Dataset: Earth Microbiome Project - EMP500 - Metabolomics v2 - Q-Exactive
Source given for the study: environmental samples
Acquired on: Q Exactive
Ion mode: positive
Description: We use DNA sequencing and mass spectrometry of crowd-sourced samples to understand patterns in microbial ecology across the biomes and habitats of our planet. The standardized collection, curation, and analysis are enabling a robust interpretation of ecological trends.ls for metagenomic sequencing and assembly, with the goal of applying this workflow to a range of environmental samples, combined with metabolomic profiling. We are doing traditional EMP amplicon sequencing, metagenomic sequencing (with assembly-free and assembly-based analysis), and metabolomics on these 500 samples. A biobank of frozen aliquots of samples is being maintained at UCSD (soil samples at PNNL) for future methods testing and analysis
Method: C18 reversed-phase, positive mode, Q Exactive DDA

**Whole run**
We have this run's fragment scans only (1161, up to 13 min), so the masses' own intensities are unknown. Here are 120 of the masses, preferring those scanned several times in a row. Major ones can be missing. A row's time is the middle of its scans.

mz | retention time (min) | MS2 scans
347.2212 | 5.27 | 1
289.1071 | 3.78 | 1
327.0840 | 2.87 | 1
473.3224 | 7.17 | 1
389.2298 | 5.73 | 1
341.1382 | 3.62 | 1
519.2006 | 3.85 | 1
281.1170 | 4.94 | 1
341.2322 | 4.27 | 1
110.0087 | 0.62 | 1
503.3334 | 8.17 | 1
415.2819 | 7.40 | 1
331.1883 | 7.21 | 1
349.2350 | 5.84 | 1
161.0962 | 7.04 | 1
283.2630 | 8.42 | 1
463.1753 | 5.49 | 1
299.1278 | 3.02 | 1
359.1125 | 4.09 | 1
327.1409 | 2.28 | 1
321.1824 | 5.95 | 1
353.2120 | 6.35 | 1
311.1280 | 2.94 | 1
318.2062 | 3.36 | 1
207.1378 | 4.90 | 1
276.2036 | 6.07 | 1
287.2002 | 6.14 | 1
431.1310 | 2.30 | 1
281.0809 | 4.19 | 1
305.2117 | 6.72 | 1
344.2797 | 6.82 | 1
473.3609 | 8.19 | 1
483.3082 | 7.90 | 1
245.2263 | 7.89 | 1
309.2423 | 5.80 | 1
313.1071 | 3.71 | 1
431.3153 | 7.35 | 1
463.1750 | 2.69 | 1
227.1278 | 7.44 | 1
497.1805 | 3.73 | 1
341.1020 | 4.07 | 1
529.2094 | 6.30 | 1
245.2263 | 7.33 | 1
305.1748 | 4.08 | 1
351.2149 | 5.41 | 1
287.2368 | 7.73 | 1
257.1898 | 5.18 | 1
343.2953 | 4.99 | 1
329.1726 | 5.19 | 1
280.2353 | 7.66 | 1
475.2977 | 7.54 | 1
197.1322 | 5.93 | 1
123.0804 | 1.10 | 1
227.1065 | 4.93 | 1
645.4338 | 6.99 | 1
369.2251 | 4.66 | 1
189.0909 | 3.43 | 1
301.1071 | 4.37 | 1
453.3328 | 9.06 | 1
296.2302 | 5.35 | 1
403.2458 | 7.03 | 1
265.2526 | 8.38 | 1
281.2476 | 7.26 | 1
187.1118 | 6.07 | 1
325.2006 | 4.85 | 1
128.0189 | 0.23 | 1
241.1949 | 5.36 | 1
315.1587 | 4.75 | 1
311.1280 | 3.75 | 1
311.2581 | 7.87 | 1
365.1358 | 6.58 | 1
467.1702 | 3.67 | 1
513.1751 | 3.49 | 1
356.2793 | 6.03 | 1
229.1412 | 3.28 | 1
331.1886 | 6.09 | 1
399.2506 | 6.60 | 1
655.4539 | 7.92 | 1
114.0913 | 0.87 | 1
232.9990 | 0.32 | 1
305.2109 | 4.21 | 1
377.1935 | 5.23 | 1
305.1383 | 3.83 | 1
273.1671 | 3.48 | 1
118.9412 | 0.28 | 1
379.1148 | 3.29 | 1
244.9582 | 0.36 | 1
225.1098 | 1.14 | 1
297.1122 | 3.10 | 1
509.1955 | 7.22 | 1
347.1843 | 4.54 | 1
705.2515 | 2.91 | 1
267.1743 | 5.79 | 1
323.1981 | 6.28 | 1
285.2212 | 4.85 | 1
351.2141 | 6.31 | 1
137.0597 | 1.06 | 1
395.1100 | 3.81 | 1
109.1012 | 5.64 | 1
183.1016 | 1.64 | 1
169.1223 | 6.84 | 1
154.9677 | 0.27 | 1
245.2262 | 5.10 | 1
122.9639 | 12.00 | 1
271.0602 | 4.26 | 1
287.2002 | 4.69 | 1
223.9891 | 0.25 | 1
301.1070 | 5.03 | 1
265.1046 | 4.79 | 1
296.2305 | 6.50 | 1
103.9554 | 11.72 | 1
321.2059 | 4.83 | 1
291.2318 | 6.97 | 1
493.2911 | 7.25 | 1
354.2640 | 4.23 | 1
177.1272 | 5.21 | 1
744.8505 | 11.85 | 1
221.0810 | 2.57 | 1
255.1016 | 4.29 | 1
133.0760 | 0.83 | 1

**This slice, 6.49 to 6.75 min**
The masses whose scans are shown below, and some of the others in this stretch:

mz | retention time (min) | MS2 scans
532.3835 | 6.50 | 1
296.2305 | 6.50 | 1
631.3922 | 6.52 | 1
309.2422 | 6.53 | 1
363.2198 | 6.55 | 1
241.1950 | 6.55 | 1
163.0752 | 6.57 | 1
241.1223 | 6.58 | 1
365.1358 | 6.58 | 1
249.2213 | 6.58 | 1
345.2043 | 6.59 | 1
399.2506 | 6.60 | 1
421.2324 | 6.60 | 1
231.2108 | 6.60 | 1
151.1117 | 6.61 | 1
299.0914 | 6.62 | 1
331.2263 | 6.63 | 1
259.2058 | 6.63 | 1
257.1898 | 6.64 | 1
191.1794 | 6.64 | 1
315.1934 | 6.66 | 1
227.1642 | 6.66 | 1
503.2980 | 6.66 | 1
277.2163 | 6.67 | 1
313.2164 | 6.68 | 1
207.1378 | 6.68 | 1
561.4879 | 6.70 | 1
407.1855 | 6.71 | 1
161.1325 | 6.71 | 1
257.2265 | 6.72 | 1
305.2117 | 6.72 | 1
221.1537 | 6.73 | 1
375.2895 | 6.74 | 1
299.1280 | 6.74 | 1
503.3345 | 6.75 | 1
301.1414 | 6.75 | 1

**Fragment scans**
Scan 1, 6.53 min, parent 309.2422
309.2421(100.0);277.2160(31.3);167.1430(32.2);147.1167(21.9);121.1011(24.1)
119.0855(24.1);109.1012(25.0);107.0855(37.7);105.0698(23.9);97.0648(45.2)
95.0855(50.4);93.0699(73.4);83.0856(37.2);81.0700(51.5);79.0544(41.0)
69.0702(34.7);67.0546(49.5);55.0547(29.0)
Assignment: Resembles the [M+H]+ spectrum of FA 18:3;O (m/z 295.2268); the precursor differs by +CH2. So [M+H]+ of C19H32O3. Suggests one more CH2 (methylated form or homolog). The scaffold is a hypothesis.
Assigned peaks:
55.0547: C4H7+
67.0546: C5H7+
69.0702: C5H9+
79.0544: C6H7+
81.0700: C6H9+
83.0856: C6H11+
93.0699: C7H9+
95.0855: C7H11+
97.0648: C6H9O+
105.0698: C8H9+
107.0855: C8H11+
109.1012: C8H13+
119.0855: C9H11+
147.1167: C11H15+
167.1430: C11H19O+
277.2160: C18H29O2+
309.2421: C19H33O3+ (precursor)

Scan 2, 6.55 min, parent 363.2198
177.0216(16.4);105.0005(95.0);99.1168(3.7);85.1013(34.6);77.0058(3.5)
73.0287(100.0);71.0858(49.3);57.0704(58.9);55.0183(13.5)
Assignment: Ion formula probably C18H35O5S+. (p = 0.80).
Ranked candidates for C18H34O5S [M+H]+:
CCCCCCCCCCCCOC(=O)CCS(=O)CCC(=O)O (in silico), p=17%
none of these, p=83%
Assigned peaks:
55.0183: C3H3O+
57.0704: C4H9+
71.0858: C5H11+
73.0287: C3H5O2+
85.1013: C6H13+
105.0005: C3H5O2S+
177.0216: C6H9O4S+

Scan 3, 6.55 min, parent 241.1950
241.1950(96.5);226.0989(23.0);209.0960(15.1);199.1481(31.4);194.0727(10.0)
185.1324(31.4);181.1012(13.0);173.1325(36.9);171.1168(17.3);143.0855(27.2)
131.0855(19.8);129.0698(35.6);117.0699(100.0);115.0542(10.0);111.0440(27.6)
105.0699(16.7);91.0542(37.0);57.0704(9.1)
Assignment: Ion formula C18H25+; adduct and structure open. (p = 0.98).
Assigned peaks:
57.0704: C4H9+
91.0542: C7H7+
105.0699: C8H9+
115.0542: C9H7+
117.0699: C9H9+
129.0698: C10H9+
131.0855: C10H11+
143.0855: C11H11+
171.1168: C13H15+
173.1325: C13H17+
185.1324: C14H17+
199.1481: C15H19+
241.1950: C18H25+ (precursor)

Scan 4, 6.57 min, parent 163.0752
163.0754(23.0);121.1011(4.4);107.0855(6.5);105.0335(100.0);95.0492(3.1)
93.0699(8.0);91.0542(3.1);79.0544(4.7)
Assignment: Ion formula C10H11O2+; adduct and structure open. (p = 1.00).
Ranked candidates for C10H10O2 [M+H]+:
Allyl benzoate, C=CCOC(=O)c1ccccc1, p=38%
Benzoylacetone, CC(=O)CC(=O)c1ccccc1, p=10%
cyclopropyl benzoate, O=C(OC1CC1)c1ccccc1, p=6%
none of these, p=46%
Assigned peaks:
79.0544: C6H7+
93.0699: C7H9+
105.0335: C7H5O+
107.0855: C8H11+
163.0754: C10H11O2+ (precursor)

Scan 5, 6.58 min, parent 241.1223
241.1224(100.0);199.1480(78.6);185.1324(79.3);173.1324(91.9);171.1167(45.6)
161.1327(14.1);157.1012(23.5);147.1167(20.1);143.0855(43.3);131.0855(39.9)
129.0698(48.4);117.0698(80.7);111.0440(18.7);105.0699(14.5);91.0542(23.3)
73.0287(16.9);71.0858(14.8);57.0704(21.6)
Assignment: [M+H]+ of C16H16O2; best candidate, uncertain: 3,5-Dimethoxystilbene, COc1cc(C=Cc2ccccc2)cc(OC)c1. (p = 0.55).
Ranked candidates for C16H16O2 [M+H]+:
3,5-Dimethoxystilbene, COc1cc(C=Cc2ccccc2)cc(OC)c1, p=55%
none of these, p=45%
Assigned peaks:
57.0704: C4H9+
71.0858: C5H11+
73.0287: C3H5O2+
91.0542: C7H7+
105.0699: C8H9+
111.0440: C6H7O2+
117.0698: C9H9+
129.0698: C10H9+
131.0855: C10H11+
143.0855: C11H11+
157.1012: C12H13+
171.1167: C13H15+
185.1324: C14H17+
241.1224: C16H17O2+ (precursor)

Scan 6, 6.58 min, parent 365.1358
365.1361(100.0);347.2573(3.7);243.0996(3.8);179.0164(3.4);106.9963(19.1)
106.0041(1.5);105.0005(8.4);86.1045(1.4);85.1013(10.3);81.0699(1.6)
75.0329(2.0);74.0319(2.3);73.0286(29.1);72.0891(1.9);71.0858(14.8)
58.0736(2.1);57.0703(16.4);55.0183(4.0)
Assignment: Ion formula probably C20H22NaO5+. (p = 0.57).
Assigned peaks:
55.0183: C3H3O+
57.0703: C4H9+
71.0858: C5H11+
73.0286: C3H5O2+
81.0699: C6H9+
85.1013: C6H13+
243.0996: C13H16NaO3+
365.1361: C20H22NaO5+ (precursor)

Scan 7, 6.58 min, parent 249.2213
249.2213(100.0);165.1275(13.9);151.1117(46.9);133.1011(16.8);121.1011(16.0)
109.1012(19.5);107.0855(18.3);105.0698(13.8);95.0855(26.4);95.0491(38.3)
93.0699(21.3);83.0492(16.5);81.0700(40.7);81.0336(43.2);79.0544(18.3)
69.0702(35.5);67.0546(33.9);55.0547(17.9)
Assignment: Ion formula C17H29O+; adduct and structure open. (p = 0.98).
Assigned peaks:
55.0547: C4H7+
67.0546: C5H7+
69.0702: C5H9+
79.0544: C6H7+
81.0336: C5H5O+
81.0700: C6H9+
83.0492: C5H7O+
93.0699: C7H9+
95.0491: C6H7O+
95.0855: C7H11+
105.0698: C8H9+
107.0855: C8H11+
109.1012: C8H13+
133.1011: C10H13+
151.1117: C10H15O+
165.1275: C11H17O+
249.2213: C17H29O+ (precursor)

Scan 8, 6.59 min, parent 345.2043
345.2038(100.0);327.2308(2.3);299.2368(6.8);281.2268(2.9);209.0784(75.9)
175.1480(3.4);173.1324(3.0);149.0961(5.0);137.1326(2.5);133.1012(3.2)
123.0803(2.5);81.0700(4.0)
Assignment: Ion formula probably C19H30NaO4+. This ion alone may not settle the call. (p = 0.61).
Assigned peaks:
81.0700: C6H9+
133.1012: C10H13+
149.0961: C10H13O+
175.1480: C13H19+
209.0784: C9H14NaO4+
345.2038: C19H30NaO4+ (precursor)

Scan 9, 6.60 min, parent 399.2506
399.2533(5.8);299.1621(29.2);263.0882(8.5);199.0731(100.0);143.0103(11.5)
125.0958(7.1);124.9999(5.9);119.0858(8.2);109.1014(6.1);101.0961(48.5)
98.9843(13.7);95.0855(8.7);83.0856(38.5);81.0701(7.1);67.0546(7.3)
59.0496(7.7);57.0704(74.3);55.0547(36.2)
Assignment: Best structure, with high confidence: Tri(butoxyethyl)phosphate, CCCCOCCOP(=O)(OCCOCCCC)OCCOCCCC (C18H39O7P, [M+H]+). (p = 0.95). Class: Organic phosphoric acids and derivatives.
Ranked candidates for C18H39O7P [M+H]+:
Tri(butoxyethyl)phosphate, CCCCOCCOP(=O)(OCCOCCCC)OCCOCCCC, p=95%
none of these, p=5%
Assigned peaks:
55.0547: C4H7+
57.0704: C4H9+ from *CCCC
59.0496: C3H7O+
67.0546: C5H7+
81.0701: C6H9+
83.0856: C6H11+
95.0855: C7H11+
98.9843: H4O4P+
101.0961: C6H13O+ from *CCOCCCC
109.1014: C8H13+
119.0858: C9H11+
124.9999: C2H6O4P+
125.0958: C8H13O+
143.0103: C2H8O5P+
199.0731: C6H16O5P+
299.1621: C12H28O6P+ from *OP(=O)(OCCOCCCC)OCCOCCCC
399.2533: C18H40O7P+ (precursor)

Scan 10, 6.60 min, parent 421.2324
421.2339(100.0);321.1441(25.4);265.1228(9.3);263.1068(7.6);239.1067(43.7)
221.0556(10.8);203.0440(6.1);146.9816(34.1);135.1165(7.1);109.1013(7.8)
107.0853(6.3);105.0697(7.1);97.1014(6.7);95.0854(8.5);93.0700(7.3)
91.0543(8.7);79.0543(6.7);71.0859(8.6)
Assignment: Appears at about the same time as scan 9, and the two masses fit one molecule, C18H39O7P, as [M+H]+ there and [M+Na]+ here. That would make the ion C18H39NaO7P+.
Assigned peaks:
71.0859: C5H11+
79.0543: C6H7+
91.0543: C7H7+
93.0700: C7H9+
95.0854: C7H11+
97.1014: C7H13+
105.0697: C8H9+
107.0853: C8H11+
109.1013: C8H13+
135.1165: C10H15+
146.9816: C2H5NaO4P+
203.0440: C6H13NaO4P+
221.0556: C6H15NaO5P+
321.1441: C12H27NaO6P+
421.2339: C18H39NaO7P+ (precursor)

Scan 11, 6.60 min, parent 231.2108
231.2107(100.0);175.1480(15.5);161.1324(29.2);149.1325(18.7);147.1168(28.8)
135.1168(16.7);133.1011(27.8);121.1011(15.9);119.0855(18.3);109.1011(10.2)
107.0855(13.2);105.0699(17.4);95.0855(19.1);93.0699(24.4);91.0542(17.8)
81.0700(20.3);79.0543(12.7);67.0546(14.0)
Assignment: Ion formula C17H27+; adduct and structure open. (p = 1.00).
Assigned peaks:
67.0546: C5H7+
79.0543: C6H7+
81.0700: C6H9+
91.0542: C7H7+
93.0699: C7H9+
95.0855: C7H11+
105.0699: C8H9+
107.0855: C8H11+
109.1011: C8H13+
119.0855: C9H11+
133.1011: C10H13+
135.1168: C10H15+
147.1168: C11H15+
149.1325: C11H17+
161.1324: C12H17+
175.1480: C13H19+
231.2107: C17H27+ (precursor)

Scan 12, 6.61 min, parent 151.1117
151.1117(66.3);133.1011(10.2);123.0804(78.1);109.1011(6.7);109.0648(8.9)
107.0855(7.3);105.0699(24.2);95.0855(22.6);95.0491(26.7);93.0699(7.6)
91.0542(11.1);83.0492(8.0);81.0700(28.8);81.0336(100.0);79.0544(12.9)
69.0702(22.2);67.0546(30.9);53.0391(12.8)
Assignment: Ion formula C10H15O+; adduct and structure open. (p = 1.00).
Assigned peaks:
53.0391: C4H5+
67.0546: C5H7+
69.0702: C5H9+
79.0544: C6H7+
81.0336: C5H5O+
81.0700: C6H9+
83.0492: C5H7O+
91.0542: C7H7+
93.0699: C7H9+
95.0491: C6H7O+
95.0855: C7H11+
105.0699: C8H9+
107.0855: C8H11+
109.0648: C7H9O+
109.1011: C8H13+
123.0804: C8H11O+
133.1011: C10H13+
151.1117: C10H15O+ (precursor)

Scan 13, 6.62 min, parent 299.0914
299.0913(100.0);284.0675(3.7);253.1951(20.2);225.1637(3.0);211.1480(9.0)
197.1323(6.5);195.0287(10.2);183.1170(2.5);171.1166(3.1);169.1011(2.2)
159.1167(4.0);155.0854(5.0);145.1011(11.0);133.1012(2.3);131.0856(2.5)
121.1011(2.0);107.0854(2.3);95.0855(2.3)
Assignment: Ion formula probably C17H15O5+.

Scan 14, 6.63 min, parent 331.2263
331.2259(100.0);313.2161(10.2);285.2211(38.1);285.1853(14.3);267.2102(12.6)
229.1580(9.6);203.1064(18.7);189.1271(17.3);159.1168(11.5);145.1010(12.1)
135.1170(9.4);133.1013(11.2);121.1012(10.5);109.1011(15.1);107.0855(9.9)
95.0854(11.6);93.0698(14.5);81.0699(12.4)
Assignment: C21H31O3+; most likely C21H30O3 as [M+H]+. No structure assigned. (p = 0.82). Class: Prenol lipids.
Assigned peaks:
81.0699: C6H9+
93.0698: C7H9+
95.0854: C7H11+
107.0855: C8H11+
109.1011: C8H13+
133.1013: C10H13+
135.1170: C10H15+
145.1010: C11H13+
159.1168: C12H15+
189.1271: C13H17O+
203.1064: C13H15O2+
229.1580: C16H21O+
267.2102: C20H27+
285.1853: C19H25O2+
285.2211: C20H29O+
313.2161: C21H29O2+
331.2259: C21H31O3+ (precursor)

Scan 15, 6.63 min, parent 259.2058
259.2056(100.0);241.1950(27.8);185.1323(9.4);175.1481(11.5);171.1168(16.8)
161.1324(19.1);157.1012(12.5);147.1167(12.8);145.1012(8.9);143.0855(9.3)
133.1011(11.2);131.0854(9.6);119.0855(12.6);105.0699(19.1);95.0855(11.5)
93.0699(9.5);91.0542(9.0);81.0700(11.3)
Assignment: Ion formula C18H27O+; adduct and structure open. (p = 1.00). Class: Fatty Acyls.
Assigned peaks:
81.0700: C6H9+
91.0542: C7H7+
93.0699: C7H9+
95.0855: C7H11+
105.0699: C8H9+
119.0855: C9H11+
131.0854: C10H11+
133.1011: C10H13+
143.0855: C11H11+
145.1012: C11H13+
147.1167: C11H15+
157.1012: C12H13+
161.1324: C12H17+
171.1168: C13H15+
175.1481: C13H19+
185.1323: C14H17+
241.1950: C18H25+
259.2056: C18H27O+ (precursor)

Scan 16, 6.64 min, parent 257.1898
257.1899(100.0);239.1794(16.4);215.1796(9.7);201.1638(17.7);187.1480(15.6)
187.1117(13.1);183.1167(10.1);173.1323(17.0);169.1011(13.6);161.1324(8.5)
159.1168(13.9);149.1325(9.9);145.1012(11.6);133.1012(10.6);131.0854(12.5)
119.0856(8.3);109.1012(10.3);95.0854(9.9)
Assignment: Ion formula C18H25O+; adduct and structure open. (p = 1.00).
Assigned peaks:
95.0854: C7H11+
109.1012: C8H13+
119.0856: C9H11+
131.0854: C10H11+
133.1012: C10H13+
145.1012: C11H13+
149.1325: C11H17+
159.1168: C12H15+
161.1324: C12H17+
169.1011: C13H13+
173.1323: C13H17+
183.1167: C14H15+
187.1117: C13H15O+
187.1480: C14H19+
201.1638: C15H21+
215.1796: C16H23+
239.1794: C18H23+
257.1899: C18H25O+ (precursor)

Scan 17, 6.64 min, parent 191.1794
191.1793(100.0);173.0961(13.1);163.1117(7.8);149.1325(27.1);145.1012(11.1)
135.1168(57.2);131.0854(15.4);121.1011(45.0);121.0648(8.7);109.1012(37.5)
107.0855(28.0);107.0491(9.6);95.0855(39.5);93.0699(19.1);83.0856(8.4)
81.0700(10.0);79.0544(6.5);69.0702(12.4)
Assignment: Ion formula C14H23+; adduct and structure open. (p = 1.00).
Assigned peaks:
69.0702: C5H9+
79.0544: C6H7+
81.0700: C6H9+
83.0856: C6H11+
93.0699: C7H9+
95.0855: C7H11+
107.0855: C8H11+
109.1012: C8H13+
135.1168: C10H15+
149.1325: C11H17+
191.1793: C14H23+ (precursor)

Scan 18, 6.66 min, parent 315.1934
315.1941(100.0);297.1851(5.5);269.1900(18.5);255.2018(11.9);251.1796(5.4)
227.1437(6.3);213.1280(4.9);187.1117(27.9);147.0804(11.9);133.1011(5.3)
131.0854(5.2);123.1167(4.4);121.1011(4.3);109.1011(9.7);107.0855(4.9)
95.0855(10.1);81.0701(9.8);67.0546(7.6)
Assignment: Ion formula C18H28NaO3+; adduct and structure open. This ion alone may not settle the call. (p = 0.98).
Assigned peaks:
67.0546: C5H7+
81.0701: C6H9+
95.0855: C7H11+
107.0855: C8H11+
109.1011: C8H13+
123.1167: C9H15+
131.0854: C10H11+
133.1011: C10H13+
147.0804: C10H11O+
187.1117: C13H15O+
213.1280: C15H17O+
227.1437: C16H19O+
315.1941: C18H28NaO3+ (precursor)

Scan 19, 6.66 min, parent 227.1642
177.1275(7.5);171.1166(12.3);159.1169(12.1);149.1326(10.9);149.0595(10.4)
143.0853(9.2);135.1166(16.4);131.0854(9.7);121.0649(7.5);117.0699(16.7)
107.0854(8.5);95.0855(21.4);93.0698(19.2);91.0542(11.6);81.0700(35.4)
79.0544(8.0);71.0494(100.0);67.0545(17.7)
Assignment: Tentatively the lipid FA 12:2;O methyl ester (C13H22O3, [M+H]+). (p = 0.58).
Assigned peaks:
67.0545: C5H7+
71.0494: C4H7O+
79.0544: C6H7+
81.0700: C6H9+
91.0542: C7H7+
93.0698: C7H9+
95.0855: C7H11+
107.0854: C8H11+
117.0699: C9H9+
121.0649: C8H9O+
131.0854: C10H11+
135.1166: C10H15+
143.0853: C11H11+
149.1326: C11H17+
159.1169: C12H15+
177.1275: C12H17O+

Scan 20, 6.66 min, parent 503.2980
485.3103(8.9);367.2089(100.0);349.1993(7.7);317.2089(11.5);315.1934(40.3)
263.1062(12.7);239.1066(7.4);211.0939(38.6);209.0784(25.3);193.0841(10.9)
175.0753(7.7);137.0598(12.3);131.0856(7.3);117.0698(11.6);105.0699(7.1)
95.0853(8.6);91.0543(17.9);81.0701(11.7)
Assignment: Ion formula probably C27H44NaO7+. (p = 0.72).
Assigned peaks:
81.0701: C6H9+
91.0543: C7H7+
95.0853: C7H11+
105.0699: C8H9+
117.0698: C9H9+
131.0856: C10H11+
137.0598: C8H9O2+
175.0753: C11H11O2+
193.0841: C9H14NaO3+
209.0784: C9H14NaO4+
211.0939: C9H16NaO4+
239.1066: C16H15O2+
263.1062: C18H15O2+
315.1934: C18H28NaO3+
317.2089: C18H30NaO3+
349.1993: C18H30NaO5+
367.2089: C18H32NaO6+

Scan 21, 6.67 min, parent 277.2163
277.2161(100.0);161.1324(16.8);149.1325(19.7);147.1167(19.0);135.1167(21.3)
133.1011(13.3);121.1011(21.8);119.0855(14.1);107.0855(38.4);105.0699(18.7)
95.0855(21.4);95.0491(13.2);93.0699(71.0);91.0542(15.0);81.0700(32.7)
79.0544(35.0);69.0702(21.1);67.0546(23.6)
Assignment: Ion formula C18H29O2+; adduct and structure open. (p = 1.00).
Assigned peaks:
67.0546: C5H7+
69.0702: C5H9+
79.0544: C6H7+
81.0700: C6H9+
91.0542: C7H7+
93.0699: C7H9+
95.0491: C6H7O+
95.0855: C7H11+
105.0699: C8H9+
107.0855: C8H11+
119.0855: C9H11+
133.1011: C10H13+
135.1167: C10H15+
147.1167: C11H15+
149.1325: C11H17+
161.1324: C12H17+
277.2161: C18H29O2+ (precursor)

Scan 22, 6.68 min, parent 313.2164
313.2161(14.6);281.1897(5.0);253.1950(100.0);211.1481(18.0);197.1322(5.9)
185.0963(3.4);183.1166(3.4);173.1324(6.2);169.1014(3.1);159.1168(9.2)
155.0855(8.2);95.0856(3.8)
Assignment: Elutes with scan 14, and together they fit one molecule, C21H30O3, as [M+H]+ there and [M+H-H2O]+ here. The ion is then C21H29O2+.
Assigned peaks:
155.0855: C12H11+
159.1168: C12H15+
173.1324: C13H17+
197.1322: C15H17+
211.1481: C16H19+
253.1950: C19H25+
281.1897: C20H25O+
313.2161: C21H29O2+ (precursor)

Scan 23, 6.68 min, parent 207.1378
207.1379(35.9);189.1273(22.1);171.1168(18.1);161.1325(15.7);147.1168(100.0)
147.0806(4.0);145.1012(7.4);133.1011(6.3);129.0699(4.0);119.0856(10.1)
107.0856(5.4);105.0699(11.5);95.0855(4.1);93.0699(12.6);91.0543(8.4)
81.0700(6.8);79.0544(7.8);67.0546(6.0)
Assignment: Ion formula C13H19O2+; adduct and structure open. (p = 1.00).
Assigned peaks:
67.0546: C5H7+
79.0544: C6H7+
81.0700: C6H9+
91.0543: C7H7+
93.0699: C7H9+
95.0855: C7H11+
105.0699: C8H9+
107.0856: C8H11+
119.0856: C9H11+
129.0699: C10H9+
133.1011: C10H13+
145.1012: C11H13+
147.0806: C10H11O+
147.1168: C11H15+
161.1325: C12H17+
171.1168: C13H15+
189.1273: C13H17O+
207.1379: C13H19O2+ (precursor)

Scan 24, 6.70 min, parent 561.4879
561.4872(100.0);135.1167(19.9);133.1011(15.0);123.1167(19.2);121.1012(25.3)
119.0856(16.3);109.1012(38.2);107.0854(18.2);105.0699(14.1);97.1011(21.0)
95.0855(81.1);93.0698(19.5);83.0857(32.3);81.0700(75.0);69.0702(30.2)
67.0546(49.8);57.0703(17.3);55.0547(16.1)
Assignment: Ion formula C36H65O4+; adduct and structure open. (p = 1.00).
Assigned peaks:
55.0547: C4H7+
57.0703: C4H9+
67.0546: C5H7+
69.0702: C5H9+
81.0700: C6H9+
83.0857: C6H11+
93.0698: C7H9+
95.0855: C7H11+
97.1011: C7H13+
105.0699: C8H9+
107.0854: C8H11+
109.1012: C8H13+
119.0856: C9H11+
123.1167: C9H15+
133.1011: C10H13+
135.1167: C10H15+
561.4872: C36H65O4+ (precursor)

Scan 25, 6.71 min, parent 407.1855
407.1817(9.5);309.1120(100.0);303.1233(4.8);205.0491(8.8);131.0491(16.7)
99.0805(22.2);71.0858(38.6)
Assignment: Ion formula probably C25H27O5+. (p = 0.74).
Assigned peaks:
71.0858: C5H11+
99.0805: C6H11O+
131.0491: C9H7O+
205.0491: C11H9O4+
303.1233: C17H19O5+
309.1120: C19H17O4+
407.1817: C25H27O5+ (precursor)

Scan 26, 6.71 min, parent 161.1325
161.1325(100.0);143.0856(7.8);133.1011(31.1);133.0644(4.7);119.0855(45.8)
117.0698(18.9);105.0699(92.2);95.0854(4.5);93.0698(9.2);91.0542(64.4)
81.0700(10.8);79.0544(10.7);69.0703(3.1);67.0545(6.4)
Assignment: Ion formula C12H17+; adduct and structure open. (p = 0.99).
Assigned peaks:
67.0545: C5H7+
79.0544: C6H7+
81.0700: C6H9+
91.0542: C7H7+
93.0698: C7H9+
95.0854: C7H11+
105.0699: C8H9+
117.0698: C9H9+
119.0855: C9H11+
133.1011: C10H13+
161.1325: C12H17+ (precursor)

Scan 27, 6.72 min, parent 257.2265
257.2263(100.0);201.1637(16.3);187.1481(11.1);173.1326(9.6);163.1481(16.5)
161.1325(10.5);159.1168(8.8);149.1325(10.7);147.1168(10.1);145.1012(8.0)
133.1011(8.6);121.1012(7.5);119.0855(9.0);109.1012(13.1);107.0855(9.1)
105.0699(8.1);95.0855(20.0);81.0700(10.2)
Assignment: Ion formula C19H29+; adduct and structure open. (p = 1.00).
Assigned peaks:
81.0700: C6H9+
95.0855: C7H11+
105.0699: C8H9+
107.0855: C8H11+
109.1012: C8H13+
119.0855: C9H11+
133.1011: C10H13+
145.1012: C11H13+
147.1168: C11H15+
149.1325: C11H17+
159.1168: C12H15+
161.1325: C12H17+
163.1481: C12H19+
173.1326: C13H17+
187.1481: C14H19+
201.1637: C15H21+
257.2263: C19H29+ (precursor)

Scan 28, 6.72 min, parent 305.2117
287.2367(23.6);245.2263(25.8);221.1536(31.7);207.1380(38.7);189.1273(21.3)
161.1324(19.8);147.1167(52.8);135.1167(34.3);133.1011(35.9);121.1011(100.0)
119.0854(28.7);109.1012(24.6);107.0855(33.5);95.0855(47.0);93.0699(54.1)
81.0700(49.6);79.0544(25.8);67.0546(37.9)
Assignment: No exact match. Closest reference: FA 18:4 ([M+H]+ 277.2162), shifted by +27.9949 (+CO). Ion C19H29O3+, neutral C19H28O3. The link is tentative.
Assigned peaks:
67.0546: C5H7+
79.0544: C6H7+
81.0700: C6H9+
93.0699: C7H9+
95.0855: C7H11+
107.0855: C8H11+
109.1012: C8H13+
119.0854: C9H11+
133.1011: C10H13+
135.1167: C10H15+
147.1167: C11H15+
161.1324: C12H17+
189.1273: C13H17O+
207.1380: C13H19O2+
221.1536: C14H21O2+

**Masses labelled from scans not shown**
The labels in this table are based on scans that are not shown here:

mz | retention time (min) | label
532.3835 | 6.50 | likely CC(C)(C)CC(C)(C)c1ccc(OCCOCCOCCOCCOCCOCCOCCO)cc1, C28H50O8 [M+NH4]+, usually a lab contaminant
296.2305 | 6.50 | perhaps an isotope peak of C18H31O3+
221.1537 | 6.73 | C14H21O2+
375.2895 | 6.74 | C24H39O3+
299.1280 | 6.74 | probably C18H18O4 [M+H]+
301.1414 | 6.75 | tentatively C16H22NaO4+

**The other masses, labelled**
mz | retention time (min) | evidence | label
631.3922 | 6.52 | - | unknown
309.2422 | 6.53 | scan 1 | probably C19H32O3 [M+H]+
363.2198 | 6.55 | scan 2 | tentatively C18H35O5S+
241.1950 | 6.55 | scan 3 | C18H25+
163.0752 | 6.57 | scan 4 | C10H11O2+
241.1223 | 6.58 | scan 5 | tentatively 3,5-Dimethoxystilbene, C16H16O2 [M+H]+
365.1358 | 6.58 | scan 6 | tentatively C20H22NaO5+
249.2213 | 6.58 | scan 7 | C17H29O+
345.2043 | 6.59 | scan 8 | tentatively C19H30NaO4+
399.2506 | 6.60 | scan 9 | Tri(butoxyethyl)phosphate, C18H39O7P [M+H]+, usually a lab contaminant
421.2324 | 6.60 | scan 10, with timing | probably [M+Na]+ of the molecule that gives 399.2506 (Tri(butoxyethyl)phosphate), usually a lab contaminant
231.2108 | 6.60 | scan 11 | C17H27+
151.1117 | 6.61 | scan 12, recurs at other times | C10H15O+ (perhaps background, or a peak's tail)
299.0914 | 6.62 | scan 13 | tentatively C17H15O5+
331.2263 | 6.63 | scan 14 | probably C21H30O3 [M+H]+
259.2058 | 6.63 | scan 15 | C18H27O+
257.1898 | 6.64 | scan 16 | C18H25O+
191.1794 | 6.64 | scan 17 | C14H23+
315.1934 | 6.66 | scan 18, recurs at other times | probably C18H28NaO3+ (perhaps background, or a peak's tail)
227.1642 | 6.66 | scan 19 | tentatively FA 12:2;O methyl ester, C13H22O3 [M+H]+
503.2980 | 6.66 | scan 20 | tentatively C27H44NaO7+
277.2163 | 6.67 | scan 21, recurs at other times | C18H29O2+ (perhaps background, or a peak's tail)
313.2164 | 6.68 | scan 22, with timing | probably [M+H-H2O]+ of the molecule that gives 331.2263 (C21H30O3)
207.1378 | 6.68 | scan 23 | C13H19O2+
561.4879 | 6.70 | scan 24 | C36H65O4+
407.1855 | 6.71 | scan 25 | tentatively C25H27O5+
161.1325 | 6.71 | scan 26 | C12H17+
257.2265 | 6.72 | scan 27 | C19H29+
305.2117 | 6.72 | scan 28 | probably C19H28O3 [M+H]+
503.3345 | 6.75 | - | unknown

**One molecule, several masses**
- At 6.60 min, 2 masses probably come from one molecule, Tri(butoxyethyl)phosphate (C18H39O7P), usually a lab contaminant: 399.2506 [M+H]+ and 421.2324 [M+Na]+.
- At 6.63 min, 2 masses probably come from one molecule, C21H30O3: 331.2263 [M+H]+ and 313.2164 [M+H-H2O]+.